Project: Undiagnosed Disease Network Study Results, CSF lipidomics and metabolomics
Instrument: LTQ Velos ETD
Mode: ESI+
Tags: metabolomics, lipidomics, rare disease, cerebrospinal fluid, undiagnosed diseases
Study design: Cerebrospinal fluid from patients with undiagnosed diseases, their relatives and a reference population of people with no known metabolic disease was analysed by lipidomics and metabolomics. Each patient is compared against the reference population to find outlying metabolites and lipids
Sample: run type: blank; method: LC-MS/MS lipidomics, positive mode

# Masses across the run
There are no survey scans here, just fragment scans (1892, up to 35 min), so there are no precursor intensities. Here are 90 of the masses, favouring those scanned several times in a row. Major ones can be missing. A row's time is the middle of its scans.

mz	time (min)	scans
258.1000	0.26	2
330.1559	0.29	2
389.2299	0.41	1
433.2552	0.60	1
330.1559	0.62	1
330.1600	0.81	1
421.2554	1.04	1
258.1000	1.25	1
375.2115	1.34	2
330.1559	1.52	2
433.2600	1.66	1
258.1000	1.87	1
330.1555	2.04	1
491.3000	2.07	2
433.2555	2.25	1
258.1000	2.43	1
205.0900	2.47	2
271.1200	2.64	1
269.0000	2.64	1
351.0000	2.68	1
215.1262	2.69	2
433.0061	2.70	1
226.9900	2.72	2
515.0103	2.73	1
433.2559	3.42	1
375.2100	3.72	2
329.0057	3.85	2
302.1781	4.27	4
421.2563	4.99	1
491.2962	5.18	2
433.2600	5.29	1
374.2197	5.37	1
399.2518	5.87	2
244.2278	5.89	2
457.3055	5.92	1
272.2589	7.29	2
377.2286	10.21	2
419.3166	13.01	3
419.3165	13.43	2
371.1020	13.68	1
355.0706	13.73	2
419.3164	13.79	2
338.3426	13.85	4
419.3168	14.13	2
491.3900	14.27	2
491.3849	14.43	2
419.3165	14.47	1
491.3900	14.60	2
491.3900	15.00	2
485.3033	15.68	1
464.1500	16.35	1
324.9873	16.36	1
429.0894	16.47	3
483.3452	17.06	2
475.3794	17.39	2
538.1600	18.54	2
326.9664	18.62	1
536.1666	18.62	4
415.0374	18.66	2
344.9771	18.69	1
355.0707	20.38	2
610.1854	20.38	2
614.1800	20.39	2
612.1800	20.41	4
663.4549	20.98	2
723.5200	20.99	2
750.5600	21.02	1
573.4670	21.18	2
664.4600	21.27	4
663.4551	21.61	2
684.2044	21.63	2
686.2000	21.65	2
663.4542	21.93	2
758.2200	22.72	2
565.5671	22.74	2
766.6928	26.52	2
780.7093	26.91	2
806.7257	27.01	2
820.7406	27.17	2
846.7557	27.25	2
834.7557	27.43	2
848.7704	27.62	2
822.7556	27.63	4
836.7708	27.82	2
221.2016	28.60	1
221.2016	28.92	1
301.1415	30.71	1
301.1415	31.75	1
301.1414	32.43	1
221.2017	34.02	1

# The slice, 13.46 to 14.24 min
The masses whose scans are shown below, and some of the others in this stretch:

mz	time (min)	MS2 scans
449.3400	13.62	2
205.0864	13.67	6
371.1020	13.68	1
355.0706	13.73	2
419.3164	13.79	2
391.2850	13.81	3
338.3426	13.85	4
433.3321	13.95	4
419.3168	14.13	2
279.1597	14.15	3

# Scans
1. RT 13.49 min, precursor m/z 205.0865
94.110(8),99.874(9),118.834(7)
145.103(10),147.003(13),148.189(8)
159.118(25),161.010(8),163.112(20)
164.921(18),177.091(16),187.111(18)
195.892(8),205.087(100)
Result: Best ion formula, uncertain: C12H13O3+. This scan alone may not settle the call.

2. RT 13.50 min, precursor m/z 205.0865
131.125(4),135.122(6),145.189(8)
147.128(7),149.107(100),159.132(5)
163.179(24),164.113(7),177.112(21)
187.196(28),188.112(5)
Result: Best ion formula, uncertain: C12H13O3+. This scan alone may not settle the call. Much of the strong signal is not assigned to this ion.

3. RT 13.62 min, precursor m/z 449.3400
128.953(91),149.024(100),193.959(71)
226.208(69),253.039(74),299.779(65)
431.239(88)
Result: Best ion formula, uncertain: C26H45N2O4+. This scan alone may not settle the call.

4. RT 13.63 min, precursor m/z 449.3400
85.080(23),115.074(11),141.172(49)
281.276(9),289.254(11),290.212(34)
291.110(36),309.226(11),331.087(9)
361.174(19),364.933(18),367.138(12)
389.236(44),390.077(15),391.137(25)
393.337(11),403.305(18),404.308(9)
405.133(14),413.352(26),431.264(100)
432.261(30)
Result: Best ion formula, uncertain: C26H45N2O4+. This scan alone may not settle the call. Much of the strong signal is not assigned to this ion.

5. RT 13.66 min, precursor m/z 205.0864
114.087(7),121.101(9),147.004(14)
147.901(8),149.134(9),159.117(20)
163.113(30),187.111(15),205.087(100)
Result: Best ion formula, uncertain: C12H13O3+. This scan alone may not settle the call.

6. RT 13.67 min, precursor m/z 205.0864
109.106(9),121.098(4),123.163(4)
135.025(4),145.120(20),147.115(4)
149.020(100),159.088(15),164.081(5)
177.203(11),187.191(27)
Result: Best ion formula, uncertain: C12H13O3+. This scan alone may not settle the call. Much of the strong signal is not assigned to this ion.

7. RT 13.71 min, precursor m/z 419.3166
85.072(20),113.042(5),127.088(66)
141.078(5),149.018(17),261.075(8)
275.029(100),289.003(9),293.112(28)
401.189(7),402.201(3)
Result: Composition C26H43O4+; not identified further. This scan alone may not settle the call. Much of the strong signal is not assigned to this ion.

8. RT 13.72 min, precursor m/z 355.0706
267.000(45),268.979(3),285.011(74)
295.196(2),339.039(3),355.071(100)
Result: Likely siloxane background ion.

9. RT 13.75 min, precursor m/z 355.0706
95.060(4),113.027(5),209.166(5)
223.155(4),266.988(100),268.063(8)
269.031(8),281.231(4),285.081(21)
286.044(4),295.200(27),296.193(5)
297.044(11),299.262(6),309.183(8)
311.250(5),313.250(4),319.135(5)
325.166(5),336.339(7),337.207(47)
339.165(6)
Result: Likely siloxane background ion. This scan alone may not settle the call.

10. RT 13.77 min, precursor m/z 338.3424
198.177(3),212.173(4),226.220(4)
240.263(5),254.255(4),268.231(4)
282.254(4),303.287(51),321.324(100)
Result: Best ion formula, uncertain: C22H44NO+. This scan alone may not settle the call. Much of the strong signal is not assigned to this ion.

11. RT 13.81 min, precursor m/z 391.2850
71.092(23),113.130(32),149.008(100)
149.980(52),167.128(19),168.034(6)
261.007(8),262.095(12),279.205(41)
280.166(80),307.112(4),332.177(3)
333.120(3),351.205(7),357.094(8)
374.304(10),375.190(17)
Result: Composition C24H39O4+; not identified further. This scan alone may not settle the call. Much of the strong signal is not assigned to this ion.

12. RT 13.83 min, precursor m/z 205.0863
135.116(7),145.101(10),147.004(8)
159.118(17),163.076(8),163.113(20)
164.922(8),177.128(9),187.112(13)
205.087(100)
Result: Best ion formula, uncertain: C12H13O3+. This scan alone may not settle the call.

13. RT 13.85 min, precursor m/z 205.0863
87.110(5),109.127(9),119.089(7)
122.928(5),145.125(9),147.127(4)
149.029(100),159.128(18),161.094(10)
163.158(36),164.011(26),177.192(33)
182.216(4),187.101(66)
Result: Best ion formula, uncertain: C12H13O3+. This scan alone may not settle the call. Much of the strong signal is not assigned to this ion.

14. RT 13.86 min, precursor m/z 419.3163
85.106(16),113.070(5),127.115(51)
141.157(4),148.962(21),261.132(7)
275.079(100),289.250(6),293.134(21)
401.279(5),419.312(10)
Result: Composition C26H43O4+; not identified further. This scan alone may not settle the call. Much of the strong signal is not assigned to this ion.

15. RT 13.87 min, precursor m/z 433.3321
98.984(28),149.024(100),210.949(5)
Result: Best ion formula, uncertain: C27H45O4+.
Peak formulas, by exact mass:
  m/z 149.024 C8H5O3+
Structure candidates for C27H44O4 [M+H]+, most likely first:
  2-O-decyl 1-O-nonyl benzene-1,2-dicarboxylate, CCCCCCCCCCOC(=O)c1ccccc1C(=O)OCCCCCCCCC (16%)
  none of these (84%)

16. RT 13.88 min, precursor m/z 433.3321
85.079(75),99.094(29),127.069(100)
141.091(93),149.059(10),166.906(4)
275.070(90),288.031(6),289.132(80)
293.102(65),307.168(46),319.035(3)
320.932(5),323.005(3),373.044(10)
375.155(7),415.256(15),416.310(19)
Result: Best ion formula, uncertain: C27H45O4+. This scan alone may not settle the call. Much of the strong signal is not assigned to this ion.

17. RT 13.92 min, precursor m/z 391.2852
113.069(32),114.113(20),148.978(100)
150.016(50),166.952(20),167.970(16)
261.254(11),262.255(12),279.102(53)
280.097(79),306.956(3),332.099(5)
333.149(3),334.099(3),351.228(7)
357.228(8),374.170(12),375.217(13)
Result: Composition C24H39O4+; not identified further. This scan alone may not settle the call. Much of the strong signal is not assigned to this ion.

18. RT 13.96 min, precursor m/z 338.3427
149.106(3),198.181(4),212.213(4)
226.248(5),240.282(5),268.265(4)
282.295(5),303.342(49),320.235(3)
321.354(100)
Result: Best ion formula, uncertain: C22H44NO+. This scan alone may not settle the call. Much of the strong signal is not assigned to this ion.

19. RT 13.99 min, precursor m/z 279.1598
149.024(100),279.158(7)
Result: C16H23O4+; most likely C16H22O4 as [M+H]+. No structure assigned.
Peak formulas, by exact mass:
  m/z 279.158 C16H23O4+ precursor
  m/z 149.024 C8H5O3+ (loss of C8H18O)
Structure candidates for C16H22O4 [M+H]+, most likely first:
  Octyl hydrogen phthalate, CCCCCCCCOC(=O)c1ccccc1C(=O)O (28%)
  Diisobutyl phthalate, CC(C)COC(=O)c1ccccc1C(=O)OCC(C)C (5%)
  Dibutyl phthalate, CCCCOC(=O)c1ccccc1C(=O)OCCCC (5%)
  none of these (62%)

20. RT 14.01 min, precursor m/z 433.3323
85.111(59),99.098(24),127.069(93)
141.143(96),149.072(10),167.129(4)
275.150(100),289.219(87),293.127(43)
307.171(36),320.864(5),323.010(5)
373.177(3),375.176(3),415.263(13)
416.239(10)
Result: Best ion formula, uncertain: C27H45O4+. This scan alone may not settle the call. Much of the strong signal is not assigned to this ion.

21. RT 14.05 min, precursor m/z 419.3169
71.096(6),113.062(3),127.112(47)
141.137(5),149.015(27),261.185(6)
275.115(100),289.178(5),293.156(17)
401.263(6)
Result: Best ion formula, uncertain: C26H43O4+. This scan alone may not settle the call. Much of the strong signal is not assigned to this ion.

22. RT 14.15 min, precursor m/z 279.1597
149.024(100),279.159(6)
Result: C16H23O4+; most likely C16H22O4 as [M+H]+. No structure assigned. Class: Benzene and substituted derivatives.
Peak formulas, by exact mass:
  m/z 279.159 C16H23O4+ precursor
  m/z 149.024 C8H5O3+ (loss of C8H18O)
Structure candidates for C16H22O4 [M+H]+, most likely first:
  Dibutyl phthalate, CCCCOC(=O)c1ccccc1C(=O)OCCCC (30%)
  Diisobutyl phthalate, CC(C)COC(=O)c1ccccc1C(=O)OCC(C)C (5%)
  Octyl hydrogen phthalate, CCCCCCCCOC(=O)c1ccccc1C(=O)O (5%)
  none of these (60%)

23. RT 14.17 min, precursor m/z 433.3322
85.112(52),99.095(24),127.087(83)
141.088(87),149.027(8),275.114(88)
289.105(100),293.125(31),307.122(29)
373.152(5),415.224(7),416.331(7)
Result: Best ion formula, uncertain: C27H45O4+. This scan alone may not settle the call. Much of the strong signal is not assigned to this ion.

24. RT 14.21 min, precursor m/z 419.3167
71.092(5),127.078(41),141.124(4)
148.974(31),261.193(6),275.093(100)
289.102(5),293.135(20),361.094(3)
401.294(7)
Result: Best ion formula, uncertain: C26H43O4+. This scan alone may not settle the call. Much of the strong signal is not assigned to this ion.

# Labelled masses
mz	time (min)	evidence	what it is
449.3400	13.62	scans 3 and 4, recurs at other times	tentatively C26H45N2O4+ (perhaps background, or a peak's tail)
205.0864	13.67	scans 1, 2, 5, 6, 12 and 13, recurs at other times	tentatively C12H13O3+ (perhaps background, or a peak's tail)
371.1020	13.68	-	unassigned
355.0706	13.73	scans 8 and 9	probably a siloxane background ion
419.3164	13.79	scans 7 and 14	probably C26H43O4+ (the spectrum may be mixed)
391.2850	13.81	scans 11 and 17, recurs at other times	probably C24H39O4+ (the spectrum may be mixed) (perhaps background, or a peak's tail)
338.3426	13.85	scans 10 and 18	tentatively C22H44NO+ (the spectrum may be mixed)
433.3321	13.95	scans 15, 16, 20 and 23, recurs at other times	tentatively C27H45O4+ (perhaps background, or a peak's tail)
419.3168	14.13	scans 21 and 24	tentatively C26H43O4+ (the spectrum may be mixed)
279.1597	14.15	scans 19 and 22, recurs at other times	probably C16H22O4 [M+H]+ (perhaps background, or a peak's tail)